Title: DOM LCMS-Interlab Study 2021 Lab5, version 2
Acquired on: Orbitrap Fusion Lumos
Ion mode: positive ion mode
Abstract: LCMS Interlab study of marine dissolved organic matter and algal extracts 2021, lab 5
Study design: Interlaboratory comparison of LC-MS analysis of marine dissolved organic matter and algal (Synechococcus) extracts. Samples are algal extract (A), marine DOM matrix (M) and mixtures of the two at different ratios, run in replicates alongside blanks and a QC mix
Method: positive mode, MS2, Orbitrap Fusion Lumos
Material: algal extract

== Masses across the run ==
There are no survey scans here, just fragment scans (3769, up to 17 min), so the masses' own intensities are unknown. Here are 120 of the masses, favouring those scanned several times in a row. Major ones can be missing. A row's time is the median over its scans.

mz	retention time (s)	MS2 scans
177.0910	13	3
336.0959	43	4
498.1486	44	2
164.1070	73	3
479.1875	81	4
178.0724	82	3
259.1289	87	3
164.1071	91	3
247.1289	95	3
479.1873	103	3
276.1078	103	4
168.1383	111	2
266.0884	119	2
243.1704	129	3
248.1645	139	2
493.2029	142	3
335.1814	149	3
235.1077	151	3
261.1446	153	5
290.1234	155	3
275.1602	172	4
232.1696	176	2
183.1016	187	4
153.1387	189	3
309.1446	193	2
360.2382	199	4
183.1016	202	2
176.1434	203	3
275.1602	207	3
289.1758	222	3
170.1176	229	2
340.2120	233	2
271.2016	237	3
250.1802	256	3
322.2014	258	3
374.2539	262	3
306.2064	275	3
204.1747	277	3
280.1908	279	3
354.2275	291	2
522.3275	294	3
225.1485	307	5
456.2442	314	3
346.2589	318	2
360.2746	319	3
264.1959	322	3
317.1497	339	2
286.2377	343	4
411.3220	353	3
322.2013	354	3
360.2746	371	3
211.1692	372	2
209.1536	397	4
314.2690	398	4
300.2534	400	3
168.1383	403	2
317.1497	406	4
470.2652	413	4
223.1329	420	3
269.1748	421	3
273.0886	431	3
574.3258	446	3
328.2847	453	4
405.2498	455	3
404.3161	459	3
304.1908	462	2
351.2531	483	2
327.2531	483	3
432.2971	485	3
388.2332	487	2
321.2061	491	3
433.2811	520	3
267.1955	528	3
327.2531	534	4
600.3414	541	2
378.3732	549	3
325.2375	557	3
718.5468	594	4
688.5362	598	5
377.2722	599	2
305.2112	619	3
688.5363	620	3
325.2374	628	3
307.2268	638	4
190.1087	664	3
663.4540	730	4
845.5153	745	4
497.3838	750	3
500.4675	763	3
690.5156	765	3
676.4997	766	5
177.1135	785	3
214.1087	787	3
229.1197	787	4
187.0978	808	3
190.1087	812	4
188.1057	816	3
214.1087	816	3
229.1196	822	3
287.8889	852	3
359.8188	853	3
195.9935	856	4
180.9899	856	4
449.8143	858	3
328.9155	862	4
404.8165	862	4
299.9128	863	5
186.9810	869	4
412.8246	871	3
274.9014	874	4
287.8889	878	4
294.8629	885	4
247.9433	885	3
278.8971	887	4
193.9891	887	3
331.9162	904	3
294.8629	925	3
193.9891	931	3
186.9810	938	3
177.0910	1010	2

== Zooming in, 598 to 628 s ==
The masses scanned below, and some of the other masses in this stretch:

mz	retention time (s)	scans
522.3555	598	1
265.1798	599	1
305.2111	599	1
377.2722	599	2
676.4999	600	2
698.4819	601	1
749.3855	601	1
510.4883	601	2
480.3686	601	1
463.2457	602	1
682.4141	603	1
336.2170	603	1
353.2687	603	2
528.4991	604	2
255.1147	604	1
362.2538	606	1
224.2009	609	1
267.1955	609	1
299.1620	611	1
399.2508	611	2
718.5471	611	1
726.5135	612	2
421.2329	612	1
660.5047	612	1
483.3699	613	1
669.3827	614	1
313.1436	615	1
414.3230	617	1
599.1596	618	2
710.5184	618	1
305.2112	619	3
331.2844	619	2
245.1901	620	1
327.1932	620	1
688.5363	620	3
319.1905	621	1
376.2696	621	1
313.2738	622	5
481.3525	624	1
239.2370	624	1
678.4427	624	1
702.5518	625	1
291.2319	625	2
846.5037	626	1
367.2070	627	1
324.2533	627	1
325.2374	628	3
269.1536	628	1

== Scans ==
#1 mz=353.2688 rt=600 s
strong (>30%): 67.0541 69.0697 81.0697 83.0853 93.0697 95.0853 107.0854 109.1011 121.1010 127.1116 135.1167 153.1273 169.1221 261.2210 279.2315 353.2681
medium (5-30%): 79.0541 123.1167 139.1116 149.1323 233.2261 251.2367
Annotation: Composition C21H37O4+; not identified further.
Peak formulas, by exact mass:
  67.0541: C5H7+
  69.0697: C5H9+
  79.0541: C6H7+
  81.0697: C6H9+
  83.0853: C6H11+
  93.0697: C7H9+
  95.0853: C7H11+
  107.0854: C8H11+
  109.1011: C8H13+
  121.1010: C9H13+
  123.1167: C9H15+
  127.1116: C8H15O+
  135.1167: C10H15+
  139.1116: C9H15O+
  149.1323: C11H17+
  153.1273: C10H17O+
  169.1221: C10H17O2+
  233.2261: C17H29+
  251.2367: C17H31O+
  261.2210: C18H29O+ loss of C3H8O3
  279.2315: C18H31O2+ loss of C3H6O2
  353.2681: precursor

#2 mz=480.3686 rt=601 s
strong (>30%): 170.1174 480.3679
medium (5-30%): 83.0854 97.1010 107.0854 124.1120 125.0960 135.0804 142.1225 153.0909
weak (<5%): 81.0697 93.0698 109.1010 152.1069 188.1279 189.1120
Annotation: Composition C28H50NO5+; not identified further.
Peak formulas, by exact mass:
  81.0697: C6H9+
  83.0854: C6H11+
  97.1010: C7H13+
  107.0854: C8H11+
  124.1120: C8H14N+
  125.0960: C8H13O+
  135.0804: C9H11O+
  142.1225: C8H16NO+
  153.0909: C9H13O2+
  170.1174: C9H16NO2+
  188.1279: C9H18NO3+
  480.3679: precursor

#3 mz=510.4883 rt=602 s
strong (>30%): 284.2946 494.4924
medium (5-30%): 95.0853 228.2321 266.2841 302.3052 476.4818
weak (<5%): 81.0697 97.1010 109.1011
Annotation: Composition C32H64NO3+; not identified further.

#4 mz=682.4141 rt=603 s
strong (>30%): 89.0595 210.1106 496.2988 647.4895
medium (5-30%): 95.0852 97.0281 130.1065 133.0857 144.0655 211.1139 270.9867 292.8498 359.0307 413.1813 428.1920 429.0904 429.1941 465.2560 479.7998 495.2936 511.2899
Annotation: Fragments with one fitting formula: 144.0655 C6H10NO3+, 133.0857 C6H13O3+, 97.0281 C5H5O2+, 95.0852 C7H11+, 89.0595 C4H9O2+. Commonly read as 133.0857 (polyethylene glycol unit), 89.0595 (polyethylene glycol unit), though other structures fit.

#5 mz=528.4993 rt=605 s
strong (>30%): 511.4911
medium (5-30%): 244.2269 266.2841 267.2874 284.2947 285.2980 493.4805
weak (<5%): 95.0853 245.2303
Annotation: Composition C32H66NO4+; not identified further.

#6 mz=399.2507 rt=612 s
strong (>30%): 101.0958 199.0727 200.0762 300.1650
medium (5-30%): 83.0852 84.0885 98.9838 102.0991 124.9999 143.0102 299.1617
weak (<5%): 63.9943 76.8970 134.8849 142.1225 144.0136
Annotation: Likely Tri(butoxyethyl)phosphate, CCCCOCCOP(=O)(OCCOCCCC)OCCOCCCC (C18H39O7P, [M+H]+). Likely class: Organic phosphoric acids and derivatives.
Peak formulas, by exact mass:
  83.0852: C6H11+
  98.9838: H4O4P+
  101.0958: C6H13O+ from *CCOCCCC
  124.9999: C2H6O4P+
  143.0102: C2H8O5P+
  199.0727: C6H16O5P+
  299.1617: C12H28O6P+ from *OP(=O)(OCCOCCCC)OCCOCCCC
Candidates for C18H39O7P [M+H]+, with the chance of each:
  0.87 Tri(butoxyethyl)phosphate, CCCCOCCOP(=O)(OCCOCCCC)OCCOCCCC
  0.03 tris[2-(2-methylpropoxy)ethyl] phosphate, CC(C)COCCOP(=O)(OCCOCC(C)C)OCCOCC(C)C
  0.10 other

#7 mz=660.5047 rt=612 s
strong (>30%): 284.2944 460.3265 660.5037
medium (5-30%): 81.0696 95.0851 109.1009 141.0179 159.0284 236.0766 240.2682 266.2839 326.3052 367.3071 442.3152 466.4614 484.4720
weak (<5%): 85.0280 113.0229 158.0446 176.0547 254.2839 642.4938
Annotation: Likely formula C36H69NO9 ([M+H]+, ion C36H70NO9+).
Peak formulas, by exact mass:
  81.0696: C6H9+
  85.0280: C4H5O2+
  95.0851: C7H11+
  109.1009: C8H13+
  113.0229: C5H5O3+
  141.0179: C6H5O4+
  158.0446: C6H8NO4+
  159.0284: C6H7O5+
  176.0547: C6H10NO5+
  236.0766: C8H14NO7+
  240.2682: C16H34N+
  254.2839: C17H36N+
  266.2839: C18H36N+
  284.2944: C18H38NO+
  326.3052: C20H40NO2+
  442.3152: C24H44NO6+
  460.3265: C24H46NO7+
  466.4614: C30H60NO2+
  484.4720: C30H62NO3+
  642.4938: C36H68NO8+ loss of H2O
  660.5037: precursor

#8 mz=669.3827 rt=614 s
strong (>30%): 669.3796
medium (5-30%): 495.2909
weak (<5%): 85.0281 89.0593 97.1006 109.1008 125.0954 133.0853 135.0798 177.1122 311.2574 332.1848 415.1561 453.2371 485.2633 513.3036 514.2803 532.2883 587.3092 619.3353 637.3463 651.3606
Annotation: Fragments with one fitting formula: 135.0798 C9H11O+, 133.0853 C6H13O3+, 125.0954 C8H13O+, 109.1008 C8H13+, 97.1006 C7H13+, 89.0593 C4H9O2+, 85.0281 C4H5O2+. Commonly read as 133.0853 (polyethylene glycol unit), 89.0593 (polyethylene glycol unit), though other structures fit.

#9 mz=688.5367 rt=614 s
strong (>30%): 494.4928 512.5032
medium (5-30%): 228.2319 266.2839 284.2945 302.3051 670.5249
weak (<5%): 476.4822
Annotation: Likely alpha-glucuronyl ceramide, CCCCCCCCCCCCCCCC(O)C(COC1OC(C(=O)O)C(O)C(O)C1O)NC(=O)CCCCCCCCCCCCC or a close isomer (C38H73NO9, [M+H]+). Likely class: Sphingolipids.
Peak formulas, by exact mass:
  228.2319: C14H30NO+
  266.2839: C18H36N+
  284.2945: C18H38NO+
  302.3051: C18H40NO2+
  476.4822: C32H62NO+
  494.4928: C32H64NO2+
  512.5032: C32H66NO3+
  670.5249: C38H72NO8+ loss of H2O

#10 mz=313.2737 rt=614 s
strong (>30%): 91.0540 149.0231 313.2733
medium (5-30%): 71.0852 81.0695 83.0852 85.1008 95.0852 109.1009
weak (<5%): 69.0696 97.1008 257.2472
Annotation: A weak lead: MG 16:0, C19H38O4, [M+H-H2O]+.
Peak formulas, by exact mass:
  71.0852: C5H11+
  81.0695: C6H9+
  83.0852: C6H11+
  85.1008: C6H13+
  91.0540: C7H7+
  95.0852: C7H11+
  109.1009: C8H13+
  257.2472: C16H33O2+ loss of C3H4O
  313.2733: precursor

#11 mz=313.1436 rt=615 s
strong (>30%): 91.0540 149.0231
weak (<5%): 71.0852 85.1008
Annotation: Benzyl butyl phthalate, CCCCOC(=O)c1ccccc1C(=O)OCc1ccccc1 or a close isomer (C19H20O4, [M+H]+). Likely class: Benzene and substituted derivatives.
Peak formulas, by exact mass:
  71.0852: C5H11+
  91.0540: C7H7+
  149.0231: C8H5O3+

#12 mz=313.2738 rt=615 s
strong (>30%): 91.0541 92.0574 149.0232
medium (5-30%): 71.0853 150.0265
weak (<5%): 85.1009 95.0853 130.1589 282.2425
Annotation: A weak lead: MG 16:0, C19H38O4, [M+H-H2O]+.

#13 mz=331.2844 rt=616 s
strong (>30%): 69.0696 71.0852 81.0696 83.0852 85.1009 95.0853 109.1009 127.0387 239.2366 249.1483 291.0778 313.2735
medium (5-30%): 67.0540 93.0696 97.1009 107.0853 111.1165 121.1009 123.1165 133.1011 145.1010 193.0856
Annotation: Composition C19H39O4+; not identified further. Likely class: Glycerolipids.
Peak formulas, by exact mass:
  67.0540: C5H7+
  69.0696: C5H9+
  71.0852: C5H11+
  81.0696: C6H9+
  83.0852: C6H11+
  85.1009: C6H13+
  93.0696: C7H9+
  95.0853: C7H11+
  97.1009: C7H13+
  107.0853: C8H11+
  109.1009: C8H13+
  111.1165: C8H15+
  121.1009: C9H13+
  123.1165: C9H15+
  133.1011: C10H13+
  145.1010: C11H13+
  239.2366: C16H31O+ loss of C3H8O3
  313.2735: C19H37O3+ loss of H2O

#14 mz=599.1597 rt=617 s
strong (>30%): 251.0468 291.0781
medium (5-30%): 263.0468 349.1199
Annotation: Likely formula C30H32O9P2 ([M+H]+, ion C30H33O9P2+). Likely class: Organic phosphoric acids and derivatives.
Peak formulas, by exact mass:
  251.0468: C12H12O4P+
  263.0468: C13H12O4P+
  291.0781: C15H16O4P+
  349.1199: C18H22O5P+
Candidates for C30H32O9P2 [M+H]+, with the chance of each:
  0.11 CC(COP(=O)(Oc1ccccc1)Oc1ccccc1)OC(C)COP(=O)(Oc1ccccc1)Oc1ccccc1
  0.06 O=P(OCCCOCCCOP(=O)(Oc1ccccc1)Oc1ccccc1)(Oc1ccccc1)Oc1ccccc1 (in silico)
  0.04 CC(COCC(C)OP(=O)(Oc1ccccc1)Oc1ccccc1)OP(=O)(Oc1ccccc1)Oc1ccccc1 (in silico)
  0.79 other

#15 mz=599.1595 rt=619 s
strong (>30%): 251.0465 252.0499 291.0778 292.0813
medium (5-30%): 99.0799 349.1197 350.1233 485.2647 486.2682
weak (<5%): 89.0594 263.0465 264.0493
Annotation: Likely formula C30H32O9P2 ([M+H]+, ion C30H33O9P2+). Likely class: Organic phosphoric acids and derivatives.
Peak formulas, by exact mass:
  89.0594: C4H9O2+
  99.0799: C6H11O+
  251.0465: C12H12O4P+
  263.0465: C13H12O4P+
  291.0778: C15H16O4P+
  349.1197: C18H22O5P+
Candidates for C30H32O9P2 [M+H]+, with the chance of each:
  0.11 CC(COP(=O)(Oc1ccccc1)Oc1ccccc1)OC(C)COP(=O)(Oc1ccccc1)Oc1ccccc1
  0.06 O=P(OCCCOCCCOP(=O)(Oc1ccccc1)Oc1ccccc1)(Oc1ccccc1)Oc1ccccc1 (in silico)
  0.04 CC(COCC(C)OP(=O)(Oc1ccccc1)Oc1ccccc1)OP(=O)(Oc1ccccc1)Oc1ccccc1 (in silico)
  0.79 other

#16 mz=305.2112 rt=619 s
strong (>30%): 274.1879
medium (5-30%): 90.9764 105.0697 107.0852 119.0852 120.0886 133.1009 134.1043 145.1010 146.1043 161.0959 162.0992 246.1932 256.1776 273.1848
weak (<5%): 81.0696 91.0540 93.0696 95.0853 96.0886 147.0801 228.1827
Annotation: Composition C19H29O3+; not identified further. This scan alone may not settle the call. Much of the strong signal is not assigned to this ion.

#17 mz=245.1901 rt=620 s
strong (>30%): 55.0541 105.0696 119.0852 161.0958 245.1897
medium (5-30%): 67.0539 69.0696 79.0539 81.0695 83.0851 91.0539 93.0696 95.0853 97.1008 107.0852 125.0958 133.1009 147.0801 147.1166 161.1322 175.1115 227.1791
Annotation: Composition C17H25O+; not identified further.
Peak formulas, by exact mass:
  55.0541: C4H7+
  67.0539: C5H7+
  69.0696: C5H9+
  79.0539: C6H7+
  81.0695: C6H9+
  83.0851: C6H11+
  91.0539: C7H7+
  93.0696: C7H9+
  95.0853: C7H11+
  97.1008: C7H13+
  105.0696: C8H9+
  107.0852: C8H11+
  119.0852: C9H11+
  125.0958: C8H13O+
  133.1009: C10H13+
  147.0801: C10H11O+ loss of C7H14
  147.1166: C11H15+ loss of C6H10O
  161.0958: C11H13O+ loss of C6H12
  161.1322: C12H17+ loss of C5H8O
  175.1115: C12H15O+ loss of C5H10
  227.1791: C17H23+ loss of H2O
  245.1897: precursor

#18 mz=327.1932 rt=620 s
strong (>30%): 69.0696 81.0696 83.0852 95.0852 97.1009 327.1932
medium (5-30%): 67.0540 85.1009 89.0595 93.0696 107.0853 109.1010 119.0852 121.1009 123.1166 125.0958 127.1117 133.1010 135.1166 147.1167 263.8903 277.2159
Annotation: Composition C19H28NaO3+; not identified further. This ion alone may not settle the call.
Peak formulas, by exact mass:
  67.0540: C5H7+
  69.0696: C5H9+
  81.0696: C6H9+
  83.0852: C6H11+
  85.1009: C6H13+
  93.0696: C7H9+
  95.0852: C7H11+
  97.1009: C7H13+
  107.0853: C8H11+
  109.1010: C8H13+
  119.0852: C9H11+
  121.1009: C9H13+
  123.1166: C9H15+
  125.0958: C8H13O+
  127.1117: C8H15O+
  133.1010: C10H13+
  135.1166: C10H15+
  147.1167: C11H15+
  327.1932: precursor

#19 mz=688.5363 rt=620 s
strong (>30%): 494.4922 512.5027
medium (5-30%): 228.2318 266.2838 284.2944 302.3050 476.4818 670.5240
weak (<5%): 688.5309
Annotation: Likely alpha-glucuronyl ceramide, CCCCCCCCCCCCCCCC(O)C(COC1OC(C(=O)O)C(O)C(O)C1O)NC(=O)CCCCCCCCCCCCC or a close isomer (C38H73NO9, [M+H]+). Likely class: Sphingolipids.
Peak formulas, by exact mass:
  228.2318: C14H30NO+
  266.2838: C18H36N+
  284.2944: C18H38NO+
  302.3050: C18H40NO2+
  476.4818: C32H62NO+
  494.4922: C32H64NO2+
  512.5027: C32H66NO3+
  670.5240: C38H72NO8+ loss of H2O
  688.5309: precursor

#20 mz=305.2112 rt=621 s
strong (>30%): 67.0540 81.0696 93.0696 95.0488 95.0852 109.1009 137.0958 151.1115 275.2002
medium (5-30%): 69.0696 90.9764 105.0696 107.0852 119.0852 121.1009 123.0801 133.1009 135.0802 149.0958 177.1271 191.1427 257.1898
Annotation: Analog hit: FA 18:2;O3 | [M+H-2H2O]+ | delta +12.0000 | +C. Ion formula C19H29O3+. The link is tentative.
Peak formulas, by exact mass:
  67.0540: C5H7+
  69.0696: C5H9+
  81.0696: C6H9+
  93.0696: C7H9+
  95.0488: C6H7O+
  95.0852: C7H11+
  105.0696: C8H9+
  107.0852: C8H11+
  109.1009: C8H13+
  119.0852: C9H11+
  121.1009: C9H13+
  123.0801: C8H11O+
  133.1009: C10H13+
  135.0802: C9H11O+
  137.0958: C9H13O+
  149.0958: C10H13O+
  151.1115: C10H15O+
  257.1898: C18H25O+ loss of CH4O2
  275.2002: C18H27O2+ loss of CH2O

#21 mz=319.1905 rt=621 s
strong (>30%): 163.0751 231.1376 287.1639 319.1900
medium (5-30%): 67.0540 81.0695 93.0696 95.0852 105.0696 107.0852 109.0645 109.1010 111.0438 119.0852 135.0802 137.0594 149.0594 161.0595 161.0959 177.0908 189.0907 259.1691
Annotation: Composition C19H27O4+; not identified further.
Peak formulas, by exact mass:
  67.0540: C5H7+
  81.0695: C6H9+
  93.0696: C7H9+
  95.0852: C7H11+
  105.0696: C8H9+
  107.0852: C8H11+
  109.0645: C7H9O+
  109.1010: C8H13+
  111.0438: C6H7O2+
  119.0852: C9H11+
  135.0802: C9H11O+
  137.0594: C8H9O2+
  149.0594: C9H9O2+
  161.0595: C10H9O2+
  161.0959: C11H13O+
  163.0751: C10H11O2+
  177.0908: C11H13O2+
  189.0907: C12H13O2+
  231.1376: C15H19O2+ loss of C4H8O2
  259.1691: C17H23O2+ loss of C2H4O2
  287.1639: C18H23O3+ loss of CH4O
  319.1900: precursor

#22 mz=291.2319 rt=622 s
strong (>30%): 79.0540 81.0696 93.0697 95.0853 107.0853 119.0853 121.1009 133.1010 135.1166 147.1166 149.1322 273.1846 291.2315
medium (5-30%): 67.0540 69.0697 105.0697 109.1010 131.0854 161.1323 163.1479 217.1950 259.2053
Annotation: Composition C19H31O2+; not identified further. Likely class: Fatty Acyls.
Peak formulas, by exact mass:
  67.0540: C5H7+
  69.0697: C5H9+
  79.0540: C6H7+
  81.0696: C6H9+
  93.0697: C7H9+
  95.0853: C7H11+
  105.0697: C8H9+
  107.0853: C8H11+
  109.1010: C8H13+
  119.0853: C9H11+
  121.1009: C9H13+
  131.0854: C10H11+
  133.1010: C10H13+
  135.1166: C10H15+
  147.1166: C11H15+
  149.1322: C11H17+
  161.1323: C12H17+
  163.1479: C12H19+
  217.1950: C16H25+ loss of C3H6O2
  259.2053: C18H27O+ loss of CH4O
  291.2315: precursor

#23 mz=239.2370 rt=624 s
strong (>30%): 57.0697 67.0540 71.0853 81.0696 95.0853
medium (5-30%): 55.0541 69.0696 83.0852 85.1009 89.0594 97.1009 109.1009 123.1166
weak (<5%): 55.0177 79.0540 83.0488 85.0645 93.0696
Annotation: Composition C16H31O+; not identified further. Likely class: Fatty Acyls.
Peak formulas, by exact mass:
  55.0541: C4H7+
  57.0697: C4H9+
  67.0540: C5H7+
  69.0696: C5H9+
  71.0853: C5H11+
  79.0540: C6H7+
  81.0696: C6H9+
  83.0852: C6H11+
  85.0645: C5H9O+
  85.1009: C6H13+
  93.0696: C7H9+
  95.0853: C7H11+
  97.1009: C7H13+
  109.1009: C8H13+
  123.1166: C9H15+

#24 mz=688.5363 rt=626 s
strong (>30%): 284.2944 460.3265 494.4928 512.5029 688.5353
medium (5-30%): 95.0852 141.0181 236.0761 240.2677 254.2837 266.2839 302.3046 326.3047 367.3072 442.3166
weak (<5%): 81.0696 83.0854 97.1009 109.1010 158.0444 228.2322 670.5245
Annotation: Tentatively alpha-glucuronyl ceramide, CCCCCCCCCCCCCCCC(O)C(COC1OC(C(=O)O)C(O)C(O)C1O)NC(=O)CCCCCCCCCCCCC or a related isomer (C38H73NO9, [M+H]+).
Peak formulas, by exact mass:
  81.0696: C6H9+
  95.0852: C7H11+
  97.1009: C7H13+
  109.1010: C8H13+
  141.0181: C6H5O4+
  228.2322: C14H30NO+
  236.0761: C8H14NO7+
  240.2677: C16H34N+
  254.2837: C17H36N+
  266.2839: C18H36N+
  284.2944: C18H38NO+
  302.3046: C18H40NO2+
  326.3047: C20H40NO2+
  442.3166: C24H44NO6+
  460.3265: C24H46NO7+
  494.4928: C32H64NO2+
  512.5029: C32H66NO3+
  670.5245: C38H72NO8+ loss of H2O
  688.5353: precursor

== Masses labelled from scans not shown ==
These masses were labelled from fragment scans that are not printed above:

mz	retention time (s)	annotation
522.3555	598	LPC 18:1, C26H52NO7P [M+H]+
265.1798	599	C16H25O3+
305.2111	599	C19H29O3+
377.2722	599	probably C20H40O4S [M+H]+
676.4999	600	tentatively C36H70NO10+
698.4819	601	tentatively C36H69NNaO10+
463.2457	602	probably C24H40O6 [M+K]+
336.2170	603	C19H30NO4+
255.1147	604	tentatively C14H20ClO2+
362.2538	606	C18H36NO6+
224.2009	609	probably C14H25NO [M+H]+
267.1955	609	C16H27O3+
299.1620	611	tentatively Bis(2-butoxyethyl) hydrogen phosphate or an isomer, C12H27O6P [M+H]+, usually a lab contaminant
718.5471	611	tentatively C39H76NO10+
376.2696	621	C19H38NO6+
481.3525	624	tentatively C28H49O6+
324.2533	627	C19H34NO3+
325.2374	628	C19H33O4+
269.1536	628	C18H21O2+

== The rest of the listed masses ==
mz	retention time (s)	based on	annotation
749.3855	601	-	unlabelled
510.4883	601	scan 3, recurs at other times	probably C32H64NO3+ (perhaps background, or a peak's tail)
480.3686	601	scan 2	C28H50NO5+
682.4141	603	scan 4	unlabelled
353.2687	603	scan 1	C21H37O4+
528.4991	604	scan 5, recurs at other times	probably C32H66NO4+ (perhaps background, or a peak's tail)
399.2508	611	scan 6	likely Tri(butoxyethyl)phosphate, C18H39O7P [M+H]+, usually a lab contaminant
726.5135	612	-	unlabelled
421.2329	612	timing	probably [M+Na]+ of the molecule that gives 399.2508 (likely Tri(butoxyethyl)phosphate), usually a lab contaminant
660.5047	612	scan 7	probably C36H69NO9 [M+H]+
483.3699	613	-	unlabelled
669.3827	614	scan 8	unlabelled
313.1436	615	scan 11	Benzyl butyl phthalate or an isomer, C19H20O4 [M+H]+, usually a lab contaminant
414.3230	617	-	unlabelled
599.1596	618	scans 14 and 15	probably C30H32O9P2 [M+H]+
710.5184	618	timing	probably [M+Na]+ of the molecule that gives 688.5363 (likely alpha-glucuronyl ceramide or an isomer)
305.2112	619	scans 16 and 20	probably C19H29O3+ (the spectrum may be mixed)
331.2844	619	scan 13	C19H39O4+
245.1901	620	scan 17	C17H25O+
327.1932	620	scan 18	probably C19H28NaO3+
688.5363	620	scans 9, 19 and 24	likely alpha-glucuronyl ceramide or an isomer, C38H73NO9 [M+H]+
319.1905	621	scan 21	C19H27O4+
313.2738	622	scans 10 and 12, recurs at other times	tentatively MG 16:0, C19H38O4 [M+H-H2O]+ (perhaps background, or a peak's tail)
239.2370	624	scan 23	C16H31O+
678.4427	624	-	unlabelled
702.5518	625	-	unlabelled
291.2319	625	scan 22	C19H31O2+
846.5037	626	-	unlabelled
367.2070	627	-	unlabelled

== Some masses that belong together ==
- At 611 s, 2 masses probably come from one molecule, likely Tri(butoxyethyl)phosphate (C18H39O7P), usually a lab contaminant: 399.2508 [M+H]+ and 421.2329 [M+Na]+.
- At 620 s, 2 masses probably come from one molecule, likely alpha-glucuronyl ceramide or an isomer (C38H73NO9): 688.5363 [M+H]+ and 710.5184 [M+Na]+.